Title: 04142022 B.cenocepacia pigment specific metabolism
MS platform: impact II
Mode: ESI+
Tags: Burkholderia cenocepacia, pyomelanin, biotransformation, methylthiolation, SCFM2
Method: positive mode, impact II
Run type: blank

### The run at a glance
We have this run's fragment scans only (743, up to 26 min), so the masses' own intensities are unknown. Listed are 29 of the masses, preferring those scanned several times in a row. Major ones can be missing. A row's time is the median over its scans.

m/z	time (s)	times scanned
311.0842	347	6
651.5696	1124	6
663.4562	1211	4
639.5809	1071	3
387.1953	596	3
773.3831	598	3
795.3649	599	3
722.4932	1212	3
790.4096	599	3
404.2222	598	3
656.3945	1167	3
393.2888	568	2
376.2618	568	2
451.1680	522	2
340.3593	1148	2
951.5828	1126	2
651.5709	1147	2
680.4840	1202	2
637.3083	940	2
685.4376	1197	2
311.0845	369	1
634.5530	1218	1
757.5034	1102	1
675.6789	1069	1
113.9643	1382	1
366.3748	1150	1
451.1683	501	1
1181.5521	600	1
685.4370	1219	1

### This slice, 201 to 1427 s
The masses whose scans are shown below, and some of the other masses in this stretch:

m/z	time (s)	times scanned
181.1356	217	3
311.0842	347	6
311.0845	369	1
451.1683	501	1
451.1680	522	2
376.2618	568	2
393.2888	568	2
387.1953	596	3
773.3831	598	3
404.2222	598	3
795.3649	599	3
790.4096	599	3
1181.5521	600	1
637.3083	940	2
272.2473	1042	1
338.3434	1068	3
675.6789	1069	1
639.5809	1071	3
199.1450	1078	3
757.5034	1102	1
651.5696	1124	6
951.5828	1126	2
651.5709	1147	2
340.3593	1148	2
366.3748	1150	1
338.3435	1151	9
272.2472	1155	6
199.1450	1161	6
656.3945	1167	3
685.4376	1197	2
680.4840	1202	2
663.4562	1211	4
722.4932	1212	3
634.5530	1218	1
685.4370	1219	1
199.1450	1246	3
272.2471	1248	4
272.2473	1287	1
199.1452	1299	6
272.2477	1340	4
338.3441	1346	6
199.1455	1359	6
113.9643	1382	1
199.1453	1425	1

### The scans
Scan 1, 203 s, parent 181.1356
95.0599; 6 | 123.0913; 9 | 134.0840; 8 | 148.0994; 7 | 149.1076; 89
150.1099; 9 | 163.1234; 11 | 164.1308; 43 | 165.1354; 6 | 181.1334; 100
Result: Ion C10H17N2O+, likely [M+H]+ of C10H16N2O; structure open. Estimated probability 0.91.
Peaks:
181.1334 precursor
163.1234 C10H15N2+ loss of H2O
149.1076 C9H13N2+ loss of CH4O
123.0913 C7H11N2+ loss of C3H6O
95.0599 C5H7N2+ loss of C5H10O

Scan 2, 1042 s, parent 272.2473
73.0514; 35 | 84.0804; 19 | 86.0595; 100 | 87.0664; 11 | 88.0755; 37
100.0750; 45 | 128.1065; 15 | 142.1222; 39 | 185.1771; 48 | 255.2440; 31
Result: No confident match or formula.

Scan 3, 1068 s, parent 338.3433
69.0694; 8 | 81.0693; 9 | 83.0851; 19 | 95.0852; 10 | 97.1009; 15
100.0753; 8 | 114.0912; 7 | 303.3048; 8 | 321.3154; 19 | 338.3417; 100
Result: Ion formula C22H44NO+; adduct and structure open. Estimated probability 1.00.
Peaks:
338.3417 precursor
321.3154 C22H41O+ loss of NH3
303.3048 C22H39+ loss of H2O + NH3
114.0912 C6H12NO+
100.0753 C5H10NO+
97.1009 C7H13+
95.0852 C7H11+
83.0851 C6H11+
81.0693 C6H9+
69.0694 C5H9+

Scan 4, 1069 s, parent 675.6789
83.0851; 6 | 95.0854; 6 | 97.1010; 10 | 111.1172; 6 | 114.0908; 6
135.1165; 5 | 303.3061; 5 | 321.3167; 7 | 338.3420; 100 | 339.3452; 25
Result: Ion formula C44H87N2O2+; adduct and structure open. Estimated probability 0.99. Likely class: Fatty Acyls.
Peaks:
338.3420 C22H44NO+
321.3167 C22H41O+
303.3061 C22H39+
135.1165 C10H15+
114.0908 C6H12NO+
111.1172 C8H15+
97.1010 C7H13+
95.0854 C7H11+
83.0851 C6H11+

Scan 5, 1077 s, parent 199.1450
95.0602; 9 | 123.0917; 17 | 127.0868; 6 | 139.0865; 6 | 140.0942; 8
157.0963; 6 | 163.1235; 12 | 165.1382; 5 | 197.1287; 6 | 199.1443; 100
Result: Ion C10H19N2O2+, likely [M+H]+ of C10H18N2O2; structure open. Estimated probability 0.86.
Peaks:
199.1443 precursor
163.1235 C10H15N2+ loss of 2 H2O
157.0963 C7H13N2O2+ loss of C3H6
139.0865 C7H11N2O+ loss of C3H8O
127.0868 C6H11N2O+ loss of C4H8O
123.0917 C7H11N2+ loss of C3H8O2
95.0602 C5H7N2+

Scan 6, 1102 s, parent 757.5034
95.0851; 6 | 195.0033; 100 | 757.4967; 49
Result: Ion C39H75NaO10P+, likely [M+Na]+ of C39H75O10P; structure open. Estimated probability 0.90.
Peaks:
757.4967 precursor
195.0033 C3H9NaO6P+
95.0851 C7H11+

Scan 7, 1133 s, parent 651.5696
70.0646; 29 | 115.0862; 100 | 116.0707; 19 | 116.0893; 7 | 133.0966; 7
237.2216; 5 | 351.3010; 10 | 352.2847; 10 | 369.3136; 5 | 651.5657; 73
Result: [M+H]+ of C39H74N2O5; a weak lead is CCCCCCCCC=CCCCCCCCCCCCC(=O)OC(CCCCC)CCCCCC(=O)NC(CCCN)C(=O)O or something close to it. Estimated probability 0.52. Likely class: Carboxylic acids and derivatives.
Peaks:
651.5657 precursor
369.3136 C21H41N2O3+
352.2847 C21H38NO3+
351.3010 C21H39N2O2+
237.2216 C16H29O+
133.0966 C5H13N2O2+
116.0707 C5H10NO2+
115.0862 C5H11N2O+
70.0646 C4H8N+

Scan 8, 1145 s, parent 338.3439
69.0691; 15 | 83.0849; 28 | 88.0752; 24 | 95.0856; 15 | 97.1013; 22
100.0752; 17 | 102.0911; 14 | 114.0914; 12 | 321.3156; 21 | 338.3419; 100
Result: C22H43NO, [M+H]+: FA 22:1 amide or an isomer (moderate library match).
Peaks:
338.3419 precursor
321.3156 C22H41O+ loss of NH3
114.0914 C6H12NO+
100.0752 C5H10NO+
97.1013 C7H13+
95.0856 C7H11+
83.0849 C6H11+
69.0691 C5H9+

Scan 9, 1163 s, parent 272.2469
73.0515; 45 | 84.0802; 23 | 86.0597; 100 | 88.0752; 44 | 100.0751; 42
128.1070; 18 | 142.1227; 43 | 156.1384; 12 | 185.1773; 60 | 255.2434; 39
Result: Unassigned.

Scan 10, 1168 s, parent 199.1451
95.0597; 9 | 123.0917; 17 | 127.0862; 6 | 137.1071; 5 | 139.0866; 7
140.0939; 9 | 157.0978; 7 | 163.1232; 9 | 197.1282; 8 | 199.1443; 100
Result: Best ion formula, uncertain: C10H19N2O2+. Estimated probability 0.76.
Peaks:
199.1443 precursor
163.1232 C10H15N2+ loss of 2 H2O
157.0978 C7H13N2O2+ loss of C3H6
139.0866 C7H11N2O+ loss of C3H8O
137.1071 C8H13N2+ loss of C2H6O2
127.0862 C6H11N2O+ loss of C4H8O
123.0917 C7H11N2+ loss of C3H8O2
95.0597 C5H7N2+

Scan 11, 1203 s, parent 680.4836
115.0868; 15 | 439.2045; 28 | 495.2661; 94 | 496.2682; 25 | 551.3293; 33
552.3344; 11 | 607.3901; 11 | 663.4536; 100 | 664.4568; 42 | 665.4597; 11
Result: Likely Tris(2,4-di-tert-butylphenyl)phosphate, CC(C)(C)c1ccc(OP(=O)(Oc2ccc(C(C)(C)C)cc2C(C)(C)C)Oc2ccc(C(C)(C)C)cc2C(C)(C)C)c(C(C)(C)C)c1 (C42H63O4P, [M+NH4]+). Estimated probability 0.78.
Structure candidates for C42H63O4P [M+NH4]+, most likely first:
Tris(2,4-di-tert-butylphenyl)phosphate, CC(C)(C)c1ccc(OP(=O)(Oc2ccc(C(C)(C)C)cc2C(C)(C)C)Oc2ccc(C(C)(C)C)cc2C(C)(C)C)c(C(C)(C)C)c1 (78%)
other (22%)
Peaks:
663.4536 C42H64O4P+ loss of NH3
607.3901 C38H56O4P+ loss of C4H11N
551.3293 C34H48O4P+
495.2661 C30H40O4P+
439.2045 C26H32O4P+

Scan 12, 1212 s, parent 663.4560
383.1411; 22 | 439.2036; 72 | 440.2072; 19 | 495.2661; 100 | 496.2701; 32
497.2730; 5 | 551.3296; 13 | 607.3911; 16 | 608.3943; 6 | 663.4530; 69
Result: Neutral formula C42H63O4P ([M+H]+); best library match Tris(2,4-di-tert-butylphenyl)phosphate, SMILES CC(C)(C)c1ccc(OP(=O)(Oc2ccc(C(C)(C)C)cc2C(C)(C)C)Oc2ccc(C(C)(C)C)cc2C(C)(C)C)c(C(C)(C)C)c1. Isomers are not excluded.
Peaks:
663.4530 precursor
607.3911 C38H56O4P+ loss of C4H8
551.3296 C34H48O4P+
495.2661 C30H40O4P+
439.2036 C26H32O4P+
383.1411 C22H24O4P+

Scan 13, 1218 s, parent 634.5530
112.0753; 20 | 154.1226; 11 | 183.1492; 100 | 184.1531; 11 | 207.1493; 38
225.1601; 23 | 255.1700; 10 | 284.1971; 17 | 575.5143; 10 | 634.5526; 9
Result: Not annotated.

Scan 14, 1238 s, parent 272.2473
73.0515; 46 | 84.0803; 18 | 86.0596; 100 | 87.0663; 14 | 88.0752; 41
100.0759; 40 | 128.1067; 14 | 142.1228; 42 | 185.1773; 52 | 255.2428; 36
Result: Not annotated.

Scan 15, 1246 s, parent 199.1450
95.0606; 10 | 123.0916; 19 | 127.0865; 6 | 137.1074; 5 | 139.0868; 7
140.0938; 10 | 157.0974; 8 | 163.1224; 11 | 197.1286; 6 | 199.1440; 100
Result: Best ion formula, uncertain: C10H19N2O2+. Estimated probability 0.76.
Peaks:
199.1440 precursor
163.1224 C10H15N2+ loss of 2 H2O
157.0974 C7H13N2O2+ loss of C3H6
139.0868 C7H11N2O+ loss of C3H8O
137.1074 C8H13N2+ loss of C2H6O2
127.0865 C6H11N2O+ loss of C4H8O
123.0916 C7H11N2+ loss of C3H8O2
95.0606 C5H7N2+

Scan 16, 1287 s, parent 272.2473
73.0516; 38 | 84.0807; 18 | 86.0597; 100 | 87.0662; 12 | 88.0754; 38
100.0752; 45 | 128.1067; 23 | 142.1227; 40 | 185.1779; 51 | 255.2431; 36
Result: No annotation.

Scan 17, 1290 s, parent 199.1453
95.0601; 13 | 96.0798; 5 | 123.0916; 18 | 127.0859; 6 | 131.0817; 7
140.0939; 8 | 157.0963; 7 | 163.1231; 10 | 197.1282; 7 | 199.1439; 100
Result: Best ion formula, uncertain: C10H19N2O2+. Estimated probability 0.76.
Peaks:
199.1439 precursor
163.1231 C10H15N2+ loss of 2 H2O
157.0963 C7H13N2O2+ loss of C3H6
131.0817 C5H11N2O2+ loss of C5H8
127.0859 C6H11N2O+ loss of C4H8O
123.0916 C7H11N2+ loss of C3H8O2
96.0798 C6H10N+
95.0601 C5H7N2+

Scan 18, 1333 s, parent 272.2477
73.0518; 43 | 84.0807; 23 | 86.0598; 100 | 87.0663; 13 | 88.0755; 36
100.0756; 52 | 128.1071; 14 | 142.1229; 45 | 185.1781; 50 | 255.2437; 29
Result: No confident match or formula.

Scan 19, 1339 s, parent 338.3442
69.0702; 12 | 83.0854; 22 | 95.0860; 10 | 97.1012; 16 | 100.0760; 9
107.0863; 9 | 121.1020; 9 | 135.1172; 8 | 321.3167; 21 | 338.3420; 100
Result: Level 3: C22H43NO | [M+H]+ | FA 22:1 amide or isomer.
Peaks:
338.3420 precursor
321.3167 C22H41O+ loss of NH3
135.1172 C10H15+
121.1020 C9H13+
107.0863 C8H11+
100.0760 C5H10NO+
97.1012 C7H13+
95.0860 C7H11+
83.0854 C6H11+
69.0702 C5H9+

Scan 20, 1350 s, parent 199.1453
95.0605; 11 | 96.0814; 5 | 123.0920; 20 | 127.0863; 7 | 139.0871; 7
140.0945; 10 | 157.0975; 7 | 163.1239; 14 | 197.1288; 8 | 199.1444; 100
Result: Best ion formula, uncertain: C10H19N2O2+. Estimated probability 0.76.
Peaks:
199.1444 precursor
163.1239 C10H15N2+ loss of 2 H2O
157.0975 C7H13N2O2+ loss of C3H6
139.0871 C7H11N2O+ loss of C3H8O
127.0863 C6H11N2O+ loss of C4H8O
123.0920 C7H11N2+ loss of C3H8O2
96.0814 C6H10N+
95.0605 C5H7N2+

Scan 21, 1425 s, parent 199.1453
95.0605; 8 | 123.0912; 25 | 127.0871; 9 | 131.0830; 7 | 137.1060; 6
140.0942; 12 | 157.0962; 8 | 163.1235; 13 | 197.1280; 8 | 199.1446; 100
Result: Ion C10H19N2O2+, likely [M+H]+ of C10H18N2O2; structure open. Estimated probability 0.85.
Peaks:
199.1446 precursor
163.1235 C10H15N2+ loss of 2 H2O
157.0962 C7H13N2O2+ loss of C3H6
137.1060 C8H13N2+ loss of C2H6O2
127.0871 C6H11N2O+ loss of C4H8O
123.0912 C7H11N2+ loss of C3H8O2
95.0605 C5H7N2+

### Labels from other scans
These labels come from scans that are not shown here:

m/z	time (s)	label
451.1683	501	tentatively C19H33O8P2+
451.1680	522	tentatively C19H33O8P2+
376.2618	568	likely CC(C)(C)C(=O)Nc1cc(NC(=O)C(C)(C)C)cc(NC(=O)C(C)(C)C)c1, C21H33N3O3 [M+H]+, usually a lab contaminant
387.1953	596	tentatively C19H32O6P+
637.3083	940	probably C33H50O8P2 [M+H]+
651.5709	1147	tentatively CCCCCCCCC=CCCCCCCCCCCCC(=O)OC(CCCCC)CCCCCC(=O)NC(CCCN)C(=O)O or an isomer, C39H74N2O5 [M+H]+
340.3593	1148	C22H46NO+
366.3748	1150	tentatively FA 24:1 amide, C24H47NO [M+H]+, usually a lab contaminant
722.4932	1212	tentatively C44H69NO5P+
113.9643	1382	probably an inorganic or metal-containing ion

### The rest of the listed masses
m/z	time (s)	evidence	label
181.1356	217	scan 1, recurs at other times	probably C10H16N2O [M+H]+ (perhaps background, or a peak's tail)
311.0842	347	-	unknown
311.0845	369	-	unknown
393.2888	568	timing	probably [M+NH4]+ of the molecule that gives 376.2618 (C21H33N3O3), usually a lab contaminant
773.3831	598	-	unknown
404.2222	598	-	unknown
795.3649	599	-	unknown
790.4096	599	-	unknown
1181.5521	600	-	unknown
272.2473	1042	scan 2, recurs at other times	unknown (perhaps background, or a peak's tail)
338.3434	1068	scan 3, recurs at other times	C22H44NO+ (perhaps background, or a peak's tail)
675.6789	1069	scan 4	C44H87N2O2+
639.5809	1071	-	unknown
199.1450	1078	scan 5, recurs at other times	probably C10H18N2O2 [M+H]+ (perhaps background, or a peak's tail)
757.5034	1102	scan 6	probably C39H75O10P [M+Na]+
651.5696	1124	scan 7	tentatively CCCCCCCCC=CCCCCCCCCCCCC(=O)OC(CCCCC)CCCCCC(=O)NC(CCCN)C(=O)O or an isomer, C39H74N2O5 [M+H]+
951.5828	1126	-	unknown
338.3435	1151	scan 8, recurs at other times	tentatively FA 22:1 amide or an isomer, C22H43NO [M+H]+, usually a lab contaminant (perhaps background, or a peak's tail)
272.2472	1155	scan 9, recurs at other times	unknown (perhaps background, or a peak's tail)
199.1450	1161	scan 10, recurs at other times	tentatively C10H19N2O2+ (perhaps background, or a peak's tail)
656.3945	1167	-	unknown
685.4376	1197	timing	probably [M+Na]+ of the molecule that gives 680.4840 (likely Tris(2,4-di-tert-butylphenyl)phosphate), usually a lab contaminant
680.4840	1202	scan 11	likely Tris(2,4-di-tert-butylphenyl)phosphate, C42H63O4P [M+NH4]+, usually a lab contaminant
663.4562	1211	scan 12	putatively Tris(2,4-di-tert-butylphenyl)phosphate, C42H63O4P [M+H]+, usually a lab contaminant
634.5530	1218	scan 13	unknown
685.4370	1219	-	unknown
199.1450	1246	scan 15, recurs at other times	tentatively C10H19N2O2+ (perhaps background, or a peak's tail)
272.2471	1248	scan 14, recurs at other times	unknown (perhaps background, or a peak's tail)
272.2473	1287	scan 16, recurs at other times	unknown (perhaps background, or a peak's tail)
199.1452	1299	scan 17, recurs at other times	tentatively C10H19N2O2+ (perhaps background, or a peak's tail)
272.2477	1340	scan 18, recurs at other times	unknown (perhaps background, or a peak's tail)
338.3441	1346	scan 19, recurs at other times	tentatively FA 22:1 amide or an isomer, C22H43NO [M+H]+, usually a lab contaminant (perhaps background, or a peak's tail)
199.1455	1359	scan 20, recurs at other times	tentatively C10H19N2O2+ (perhaps background, or a peak's tail)
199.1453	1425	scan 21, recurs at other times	probably C10H18N2O2 [M+H]+ (perhaps background, or a peak's tail)

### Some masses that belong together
- At 568 s, 2 masses probably come from one molecule, likely CC(C)(C)C(=O)Nc1cc(NC(=O)C(C)(C)C)cc(NC(=O)C(C)(C)C)c1 (C21H33N3O3), usually a lab contaminant: 376.2618 [M+H]+ and 393.2888 [M+NH4]+.
- At 1202 s, 2 masses probably come from one molecule, likely Tris(2,4-di-tert-butylphenyl)phosphate (C42H63O4P), usually a lab contaminant: 680.4840 [M+NH4]+ and 685.4376 [M+Na]+.